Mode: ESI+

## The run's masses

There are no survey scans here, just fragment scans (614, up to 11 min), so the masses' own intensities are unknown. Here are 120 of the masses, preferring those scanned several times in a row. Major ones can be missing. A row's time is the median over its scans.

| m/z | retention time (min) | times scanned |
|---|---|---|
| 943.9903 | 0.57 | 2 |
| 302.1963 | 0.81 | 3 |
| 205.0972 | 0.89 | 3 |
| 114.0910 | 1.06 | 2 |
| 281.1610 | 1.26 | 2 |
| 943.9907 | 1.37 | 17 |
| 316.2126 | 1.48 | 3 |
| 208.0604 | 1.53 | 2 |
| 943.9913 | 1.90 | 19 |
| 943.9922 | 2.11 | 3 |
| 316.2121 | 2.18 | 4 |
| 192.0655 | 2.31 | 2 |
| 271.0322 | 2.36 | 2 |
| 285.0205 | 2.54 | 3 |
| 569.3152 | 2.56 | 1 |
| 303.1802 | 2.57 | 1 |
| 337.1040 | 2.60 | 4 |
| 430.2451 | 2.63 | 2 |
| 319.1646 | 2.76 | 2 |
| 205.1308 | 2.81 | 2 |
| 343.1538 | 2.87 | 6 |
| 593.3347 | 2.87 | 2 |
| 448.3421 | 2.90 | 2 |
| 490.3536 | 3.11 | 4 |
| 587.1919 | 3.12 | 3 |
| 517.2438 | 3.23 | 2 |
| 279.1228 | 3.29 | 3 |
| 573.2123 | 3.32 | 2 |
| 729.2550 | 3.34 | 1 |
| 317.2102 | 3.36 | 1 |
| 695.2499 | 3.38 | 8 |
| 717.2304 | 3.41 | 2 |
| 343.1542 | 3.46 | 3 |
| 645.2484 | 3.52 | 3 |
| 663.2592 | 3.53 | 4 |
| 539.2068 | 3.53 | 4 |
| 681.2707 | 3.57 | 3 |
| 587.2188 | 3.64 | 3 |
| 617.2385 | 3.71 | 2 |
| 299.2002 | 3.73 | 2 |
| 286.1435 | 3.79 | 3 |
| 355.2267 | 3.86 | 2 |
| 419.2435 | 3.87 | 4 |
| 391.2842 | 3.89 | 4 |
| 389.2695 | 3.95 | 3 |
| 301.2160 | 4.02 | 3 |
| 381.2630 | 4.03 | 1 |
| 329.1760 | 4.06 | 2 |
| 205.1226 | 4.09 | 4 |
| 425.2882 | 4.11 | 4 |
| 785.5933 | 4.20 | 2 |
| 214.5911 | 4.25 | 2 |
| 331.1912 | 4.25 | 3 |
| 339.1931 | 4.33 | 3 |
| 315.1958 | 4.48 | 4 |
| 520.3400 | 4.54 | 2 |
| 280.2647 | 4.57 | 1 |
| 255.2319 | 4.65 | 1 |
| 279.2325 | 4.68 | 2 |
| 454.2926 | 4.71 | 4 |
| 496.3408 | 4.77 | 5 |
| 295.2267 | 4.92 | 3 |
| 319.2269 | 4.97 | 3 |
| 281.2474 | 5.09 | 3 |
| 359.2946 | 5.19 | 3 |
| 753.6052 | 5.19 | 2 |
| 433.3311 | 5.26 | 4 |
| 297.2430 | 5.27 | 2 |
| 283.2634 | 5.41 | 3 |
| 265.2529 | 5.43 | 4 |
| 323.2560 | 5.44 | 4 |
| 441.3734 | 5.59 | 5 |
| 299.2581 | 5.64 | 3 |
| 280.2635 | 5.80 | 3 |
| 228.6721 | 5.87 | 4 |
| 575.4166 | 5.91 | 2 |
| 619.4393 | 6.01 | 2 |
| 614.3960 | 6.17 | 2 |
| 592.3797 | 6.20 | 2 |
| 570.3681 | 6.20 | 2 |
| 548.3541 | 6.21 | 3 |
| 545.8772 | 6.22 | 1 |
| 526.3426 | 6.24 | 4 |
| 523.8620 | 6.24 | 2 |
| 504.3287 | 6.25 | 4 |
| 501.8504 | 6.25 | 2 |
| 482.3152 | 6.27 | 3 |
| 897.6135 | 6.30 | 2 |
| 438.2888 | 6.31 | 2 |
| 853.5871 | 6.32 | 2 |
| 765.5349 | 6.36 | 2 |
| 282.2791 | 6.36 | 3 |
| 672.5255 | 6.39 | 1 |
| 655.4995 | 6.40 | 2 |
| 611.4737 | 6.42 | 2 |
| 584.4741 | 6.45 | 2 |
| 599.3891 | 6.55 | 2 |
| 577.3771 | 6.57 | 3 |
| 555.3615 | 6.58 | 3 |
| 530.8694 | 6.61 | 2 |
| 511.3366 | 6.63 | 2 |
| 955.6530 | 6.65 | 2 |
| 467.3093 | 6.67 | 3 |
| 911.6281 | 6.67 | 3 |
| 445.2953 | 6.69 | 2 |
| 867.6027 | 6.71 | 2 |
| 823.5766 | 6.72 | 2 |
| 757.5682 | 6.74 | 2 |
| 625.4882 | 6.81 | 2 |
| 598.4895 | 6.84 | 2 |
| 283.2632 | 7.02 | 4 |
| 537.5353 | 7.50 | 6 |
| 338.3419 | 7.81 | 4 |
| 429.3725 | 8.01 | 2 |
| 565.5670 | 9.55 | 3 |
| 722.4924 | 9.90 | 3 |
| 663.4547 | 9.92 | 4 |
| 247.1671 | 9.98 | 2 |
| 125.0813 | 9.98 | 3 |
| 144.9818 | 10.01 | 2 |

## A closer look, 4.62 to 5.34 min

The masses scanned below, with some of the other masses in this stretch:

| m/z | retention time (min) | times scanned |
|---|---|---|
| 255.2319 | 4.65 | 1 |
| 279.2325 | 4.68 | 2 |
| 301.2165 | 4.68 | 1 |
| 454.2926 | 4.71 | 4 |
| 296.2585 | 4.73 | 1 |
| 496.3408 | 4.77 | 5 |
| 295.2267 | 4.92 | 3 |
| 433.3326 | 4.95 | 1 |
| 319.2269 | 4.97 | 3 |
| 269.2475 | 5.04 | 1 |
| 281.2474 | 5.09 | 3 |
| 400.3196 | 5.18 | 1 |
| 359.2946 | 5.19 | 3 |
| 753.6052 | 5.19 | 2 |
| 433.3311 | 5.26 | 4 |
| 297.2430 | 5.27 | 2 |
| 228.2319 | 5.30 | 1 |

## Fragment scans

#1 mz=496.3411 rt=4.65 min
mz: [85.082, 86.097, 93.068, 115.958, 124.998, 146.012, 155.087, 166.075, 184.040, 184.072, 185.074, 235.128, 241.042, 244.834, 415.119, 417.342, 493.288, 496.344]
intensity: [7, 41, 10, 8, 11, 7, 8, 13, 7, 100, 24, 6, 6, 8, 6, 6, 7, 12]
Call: Ion formula C24H51NO7P+; adduct and structure open.
Peaks:
  86.097 C5H12N+
  496.344 C24H51NO7P+ (precursor)

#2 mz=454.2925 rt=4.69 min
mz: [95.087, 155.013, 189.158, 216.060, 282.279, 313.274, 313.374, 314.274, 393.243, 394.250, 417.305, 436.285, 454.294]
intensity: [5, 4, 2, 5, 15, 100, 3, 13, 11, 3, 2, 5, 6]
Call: LPE 16:0, C21H44NO7P, [M+H]+; lysophosphatidylethanolamine by its class-specific fragments.
Peaks:
  95.087 C7H11+
  282.279 C18H36NO+
  313.274 C19H37O3+
  436.285 C21H43NO6P+ loss of H2O
  454.294 C21H45NO7P+ (precursor)

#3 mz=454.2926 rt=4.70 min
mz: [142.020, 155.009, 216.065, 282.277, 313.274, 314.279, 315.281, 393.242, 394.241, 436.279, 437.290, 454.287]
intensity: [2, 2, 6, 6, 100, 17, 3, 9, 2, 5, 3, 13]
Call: LPE 16:0, C21H44NO7P, [M+H]+; lysophosphatidylethanolamine by its class-specific fragments. Branching and the place of the chain on the backbone are not determined.
Peaks:
  282.277 C18H36NO+
  313.274 C19H37O3+
  393.242 C19H38O6P+ loss of C2H7NO
  436.279 C21H43NO6P+ loss of H2O
  454.287 C21H45NO7P+ (precursor)

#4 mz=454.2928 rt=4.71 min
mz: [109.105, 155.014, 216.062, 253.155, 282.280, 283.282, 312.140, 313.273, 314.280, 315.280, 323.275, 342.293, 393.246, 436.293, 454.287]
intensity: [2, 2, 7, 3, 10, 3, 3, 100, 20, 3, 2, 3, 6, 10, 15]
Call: Level 3: LPE 16:0 | C21H44NO7P | [M+H]+.
Peaks:
  216.062 C5H15NO6P+
  282.280 C18H36NO+
  313.273 C19H37O3+
  454.287 C21H45NO7P+ (precursor)

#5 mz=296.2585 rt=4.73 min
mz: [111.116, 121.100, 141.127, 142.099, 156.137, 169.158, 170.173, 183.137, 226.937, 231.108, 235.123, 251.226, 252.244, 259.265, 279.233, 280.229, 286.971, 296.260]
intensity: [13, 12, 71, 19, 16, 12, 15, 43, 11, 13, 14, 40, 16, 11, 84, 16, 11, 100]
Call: Ion formula C18H34NO2+; adduct and structure open.

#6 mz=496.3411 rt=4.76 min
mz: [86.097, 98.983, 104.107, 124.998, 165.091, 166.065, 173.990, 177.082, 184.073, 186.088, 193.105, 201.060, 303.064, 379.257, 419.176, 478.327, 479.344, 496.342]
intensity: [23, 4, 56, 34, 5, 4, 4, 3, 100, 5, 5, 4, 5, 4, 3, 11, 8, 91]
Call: LPC 16:0, C24H50NO7P, [M+H]+; lysophosphatidylcholine by its class-specific fragments.
Peaks:
  86.097 C5H12N+
  104.107 C5H14NO+
  165.091 C10H13O2+
  184.073 C5H15NO4P+
  186.088 C5H17NO4P+
  478.327 C24H49NO6P+ loss of H2O
  496.342 C24H51NO7P+ (precursor)

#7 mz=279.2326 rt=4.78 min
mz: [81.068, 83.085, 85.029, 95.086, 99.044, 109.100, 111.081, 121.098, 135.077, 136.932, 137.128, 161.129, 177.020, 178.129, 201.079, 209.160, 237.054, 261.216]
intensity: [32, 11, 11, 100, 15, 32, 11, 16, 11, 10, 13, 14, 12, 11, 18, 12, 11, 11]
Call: Ion formula C18H31O2+; adduct and structure open. Much of the strong signal is not assigned to this ion.

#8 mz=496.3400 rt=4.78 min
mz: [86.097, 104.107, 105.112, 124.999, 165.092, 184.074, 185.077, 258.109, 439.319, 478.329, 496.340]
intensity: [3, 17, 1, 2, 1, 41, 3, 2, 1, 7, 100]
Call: LPC 16:0, C24H50NO7P, [M+H]+; lysophosphatidylcholine by its class-specific fragments.
Peaks:
  86.097 C5H12N+
  104.107 C5H14NO+
  124.999 C2H6O4P+
  184.074 C5H15NO4P+
  258.109 C8H21NO6P+
  478.329 C24H49NO6P+ loss of H2O
  496.340 C24H51NO7P+ (precursor)

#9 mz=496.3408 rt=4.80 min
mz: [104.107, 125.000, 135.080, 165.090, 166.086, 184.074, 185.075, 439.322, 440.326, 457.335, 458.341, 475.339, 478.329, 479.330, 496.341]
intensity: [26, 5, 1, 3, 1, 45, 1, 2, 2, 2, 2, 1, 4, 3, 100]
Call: Lipid: LPC 16:0 (C24H50NO7P, [M+H]+).
Peaks:
  104.107 C5H14NO+
  125.000 C2H6O4P+
  165.090 C10H13O2+
  184.074 C5H15NO4P+
  478.329 C24H49NO6P+ loss of H2O
  496.341 C24H51NO7P+ (precursor)

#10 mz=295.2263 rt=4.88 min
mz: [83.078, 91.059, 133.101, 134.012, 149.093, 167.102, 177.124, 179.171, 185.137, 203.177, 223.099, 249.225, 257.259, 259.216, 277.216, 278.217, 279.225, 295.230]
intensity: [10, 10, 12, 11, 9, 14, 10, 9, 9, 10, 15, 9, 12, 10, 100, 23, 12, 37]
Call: Ion formula C18H31O3+; adduct and structure open.
Peaks:
  133.101 C10H13+
  277.216 C18H29O2+ loss of H2O

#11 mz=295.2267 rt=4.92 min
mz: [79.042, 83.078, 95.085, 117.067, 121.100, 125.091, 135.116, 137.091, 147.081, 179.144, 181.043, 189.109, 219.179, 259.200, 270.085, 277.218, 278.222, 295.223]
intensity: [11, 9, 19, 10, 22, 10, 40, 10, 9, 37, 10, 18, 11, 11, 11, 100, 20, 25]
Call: Ion formula C18H31O3+; adduct and structure open.

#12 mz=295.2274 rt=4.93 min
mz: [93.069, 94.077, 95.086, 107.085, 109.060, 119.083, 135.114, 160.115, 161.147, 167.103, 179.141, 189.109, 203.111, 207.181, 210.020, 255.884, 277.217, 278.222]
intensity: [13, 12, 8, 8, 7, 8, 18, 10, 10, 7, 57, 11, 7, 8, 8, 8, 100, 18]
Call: Ion C18H31O3+, likely [M+H]+ of C18H30O3; structure open.

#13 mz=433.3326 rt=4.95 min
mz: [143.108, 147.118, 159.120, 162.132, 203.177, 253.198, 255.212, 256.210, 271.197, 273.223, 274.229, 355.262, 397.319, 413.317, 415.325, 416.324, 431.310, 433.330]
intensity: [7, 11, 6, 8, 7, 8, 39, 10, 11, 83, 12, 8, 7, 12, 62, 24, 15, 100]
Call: Tentative composition C27H45O4+. A better scan would help confirm this.

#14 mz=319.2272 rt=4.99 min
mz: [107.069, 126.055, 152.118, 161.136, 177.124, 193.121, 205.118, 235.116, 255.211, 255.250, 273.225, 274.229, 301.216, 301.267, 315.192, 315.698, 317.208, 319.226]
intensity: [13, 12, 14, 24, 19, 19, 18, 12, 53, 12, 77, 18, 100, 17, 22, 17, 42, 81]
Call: Ion C20H31O3+, likely [M+H]+ of C20H30O3; structure open.

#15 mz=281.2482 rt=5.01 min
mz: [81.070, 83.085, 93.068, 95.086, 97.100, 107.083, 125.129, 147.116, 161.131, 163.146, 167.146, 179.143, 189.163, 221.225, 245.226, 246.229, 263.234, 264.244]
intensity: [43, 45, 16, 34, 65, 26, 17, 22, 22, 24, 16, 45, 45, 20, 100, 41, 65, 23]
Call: Ion formula C18H33O2+; adduct and structure open. A better scan would help confirm this.

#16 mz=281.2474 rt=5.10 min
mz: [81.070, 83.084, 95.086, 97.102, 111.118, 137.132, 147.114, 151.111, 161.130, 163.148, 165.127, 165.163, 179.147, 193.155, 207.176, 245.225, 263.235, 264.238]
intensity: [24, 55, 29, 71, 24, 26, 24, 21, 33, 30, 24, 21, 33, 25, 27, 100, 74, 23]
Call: Ion C18H33O2+, likely [M+H]+ of C18H32O2; structure open.
Peaks:
  81.070 C6H9+
  83.084 C6H11+
  95.086 C7H11+
  97.102 C7H13+
  111.118 C8H15+
  137.132 C10H17+
  151.111 C10H15O+
  163.148 C12H19+
  165.127 C11H17O+
  165.163 C12H21+
  207.176 C14H23O+ loss of C4H10O
  245.225 C18H29+ loss of 2 H2O

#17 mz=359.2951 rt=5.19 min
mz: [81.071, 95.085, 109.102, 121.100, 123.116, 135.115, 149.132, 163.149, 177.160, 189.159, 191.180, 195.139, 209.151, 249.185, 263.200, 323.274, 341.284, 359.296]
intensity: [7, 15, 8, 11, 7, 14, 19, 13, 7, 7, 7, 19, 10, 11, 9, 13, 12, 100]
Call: [M+H-H2O]+ of C24H40O3; a weak lead is Lithocholic acid, CC(CCC(=O)O)C1CCC2C3CCC4CC(O)CCC4(C)C3CCC12C or something close to it. Likely class: Steroids and steroid derivatives.
Peaks:
  95.085 C7H11+
  109.102 C8H13+
  121.100 C9H13+
  123.116 C9H15+
  149.132 C11H17+
  191.180 C14H23+
  195.139 C12H19O2+
  249.185 C16H25O2+
  263.200 C17H27O2+ loss of C7H12
  323.274 C24H35+ loss of 2 H2O
  341.284 C24H37O+ loss of H2O
  359.296 C24H39O2+ (precursor)

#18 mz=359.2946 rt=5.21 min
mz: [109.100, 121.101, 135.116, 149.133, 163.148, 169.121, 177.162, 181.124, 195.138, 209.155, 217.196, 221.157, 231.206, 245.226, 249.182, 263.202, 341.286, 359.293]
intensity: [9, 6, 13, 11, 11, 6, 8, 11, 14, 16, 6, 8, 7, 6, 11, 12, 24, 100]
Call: Ion formula C24H39O2+; adduct and structure open.
Peaks:
  121.101 C9H13+
  135.116 C10H15+
  149.133 C11H17+
  163.148 C12H19+
  169.121 C10H17O2+
  195.138 C12H19O2+
  209.155 C13H21O2+
  217.196 C16H25+
  245.226 C18H29+
  263.202 C17H27O2+ loss of C7H12
  341.286 C24H37O+ loss of H2O
  359.293 C24H39O2+ (precursor)

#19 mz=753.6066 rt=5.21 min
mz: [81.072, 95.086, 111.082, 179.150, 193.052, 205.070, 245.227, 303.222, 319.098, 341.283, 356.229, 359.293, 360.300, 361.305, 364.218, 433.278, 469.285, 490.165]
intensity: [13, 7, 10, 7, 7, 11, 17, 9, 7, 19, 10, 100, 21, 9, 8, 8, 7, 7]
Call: Appears at about the same time as scan 17, and the two masses fit one molecule, C24H40O3, as [M+H-H2O]+ there and [2M+H]+ here. So this ion is probably C48H81O6+.
Peaks:
  95.086 C7H11+
  205.070 C8H13O6+
  245.227 C18H29+
  341.283 C24H37O+
  359.293 C24H39O2+
  360.300 C24H40O2+•

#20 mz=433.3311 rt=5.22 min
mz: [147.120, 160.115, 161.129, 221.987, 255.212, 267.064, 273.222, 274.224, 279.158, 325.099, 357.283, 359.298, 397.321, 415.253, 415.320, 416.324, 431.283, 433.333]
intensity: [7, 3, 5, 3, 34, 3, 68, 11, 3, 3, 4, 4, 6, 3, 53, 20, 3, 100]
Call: Ion C27H45O4+, likely [M+H]+ of C27H44O4; structure open.
Possible structures for C27H44O4 [M+H]+ (probability):
  CC1COC(C2(O)OC3CC4C5CCC6CC(O)CCC6(C)C5CCC4(C)C3C2C)C1, p=0.21
  CC1COC2(OC3CC4C5CCC6CC(O)CCC6(C)C5CCC4(C)C3C2C)C(O)C1, p=0.09
  Barbourgenin, CC1C2C(CC3C4CCC5CC(O)CCC5(C)C4CCC32C)OC12CCC(CO)CO2, p=0.06
  CC1COC2(OC3CC4C5CCC6CC(O)CCC6(C)C5CCC4(C)C3C2C)C1CO, p=0.04
  something else, p=0.60
Peaks:
  255.212 C19H27+
  273.222 C19H29O+
  279.158 C16H23O4+
  415.320 C27H43O3+ loss of H2O
  433.333 C27H45O4+ (precursor)

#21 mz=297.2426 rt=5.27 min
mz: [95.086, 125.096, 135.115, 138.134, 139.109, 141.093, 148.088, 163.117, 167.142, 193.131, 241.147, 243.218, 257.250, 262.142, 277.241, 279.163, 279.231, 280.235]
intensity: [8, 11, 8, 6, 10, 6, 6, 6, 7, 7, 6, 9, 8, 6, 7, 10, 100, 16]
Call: Ion formula C18H33O3+; adduct and structure open.
Peaks:
  95.086 C7H11+
  125.096 C8H13O+
  167.142 C11H19O+
  279.231 C18H31O2+ loss of H2O

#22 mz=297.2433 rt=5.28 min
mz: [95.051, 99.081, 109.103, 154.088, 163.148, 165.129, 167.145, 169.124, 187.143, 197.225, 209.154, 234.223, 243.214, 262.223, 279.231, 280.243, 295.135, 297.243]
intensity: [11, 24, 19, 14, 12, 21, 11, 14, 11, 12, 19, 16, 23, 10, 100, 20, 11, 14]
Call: Ion formula C18H33O3+; adduct and structure open.

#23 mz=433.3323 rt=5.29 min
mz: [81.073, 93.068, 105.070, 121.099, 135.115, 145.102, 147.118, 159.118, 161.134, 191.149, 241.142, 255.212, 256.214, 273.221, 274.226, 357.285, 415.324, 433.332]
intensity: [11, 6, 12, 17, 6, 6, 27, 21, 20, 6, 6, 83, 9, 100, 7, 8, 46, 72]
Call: Ion formula C27H45O4+; adduct and structure open. A better scan would help confirm this.
Possible structures for C27H44O4 [M+H]+ (probability):
  CC1COC(C2(O)OC3CC4C5CCC6CC(O)CCC6(C)C5CCC4(C)C3C2C)C1, p=0.14
  CC1COC2(OC3CC4C5CCC6CC(O)CCC6(C)C5CCC4(C)C3C2C)C1CO, p=0.10
  CC1COC2(OC3CC4C5CCC6CC(O)CCC6(C)C5CCC4(C)C3C2C)C(O)C1, p=0.06
  Barbourgenin, CC1C2C(CC3C4CCC5CC(O)CCC5(C)C4CCC32C)OC12CCC(CO)CO2, p=0.03
  something else, p=0.67
Peaks:
  105.070 C8H9+
  145.102 C11H13+
  147.118 C11H15+
  241.142 C13H21O4+
  255.212 C19H27+
  273.221 C19H29O+
  433.332 C27H45O4+ (precursor)

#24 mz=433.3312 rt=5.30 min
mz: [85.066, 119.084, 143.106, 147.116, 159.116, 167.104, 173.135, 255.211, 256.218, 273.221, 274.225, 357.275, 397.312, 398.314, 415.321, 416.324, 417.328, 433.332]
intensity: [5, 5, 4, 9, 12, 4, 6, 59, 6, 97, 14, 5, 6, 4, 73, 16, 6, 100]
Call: Ion formula C27H45O4+; adduct and structure open.
Peaks:
  85.066 C5H9O+
  143.106 C8H15O2+
  147.116 C11H15+
  159.116 C12H15+
  255.211 C19H27+
  273.221 C19H29O+
  397.312 C27H41O2+ loss of 2 H2O
  415.321 C27H43O3+ loss of H2O

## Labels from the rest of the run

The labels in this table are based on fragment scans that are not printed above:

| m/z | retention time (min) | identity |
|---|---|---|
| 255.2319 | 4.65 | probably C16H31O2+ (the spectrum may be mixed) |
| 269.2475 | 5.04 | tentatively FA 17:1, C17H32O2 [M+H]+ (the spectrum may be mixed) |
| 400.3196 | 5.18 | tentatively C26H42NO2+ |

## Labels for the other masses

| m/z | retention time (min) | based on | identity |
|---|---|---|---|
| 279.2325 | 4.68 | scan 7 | probably C18H31O2+ (the spectrum may be mixed) |
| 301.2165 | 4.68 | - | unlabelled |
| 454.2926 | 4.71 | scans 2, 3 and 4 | LPE 16:0, C21H44NO7P [M+H]+ |
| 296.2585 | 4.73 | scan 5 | probably C18H34NO2+ |
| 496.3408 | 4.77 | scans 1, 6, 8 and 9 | LPC 16:0, C24H50NO7P [M+H]+ |
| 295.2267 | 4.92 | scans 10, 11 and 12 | probably C18H30O3 [M+H]+ |
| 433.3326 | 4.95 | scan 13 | tentatively C27H45O4+ |
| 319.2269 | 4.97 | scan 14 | probably C20H30O3 [M+H]+ |
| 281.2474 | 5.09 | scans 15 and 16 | probably C18H32O2 [M+H]+ |
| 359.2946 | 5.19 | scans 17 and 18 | tentatively Lithocholic acid or an isomer, C24H40O3 [M+H-H2O]+ |
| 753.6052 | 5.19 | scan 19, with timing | probably [2M+H]+ of the molecule that gives 359.2946 (tentatively Lithocholic acid or an isomer) |
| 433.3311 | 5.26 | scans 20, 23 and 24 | probably C27H44O4 [M+H]+ |
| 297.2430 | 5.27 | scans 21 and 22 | C18H33O3+ |
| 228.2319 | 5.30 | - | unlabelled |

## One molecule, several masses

- At 5.19 min, 2 masses probably come from one molecule, tentatively Lithocholic acid or an isomer (C24H40O3): 359.2946 [M+H-H2O]+ and 753.6052 [2M+H]+.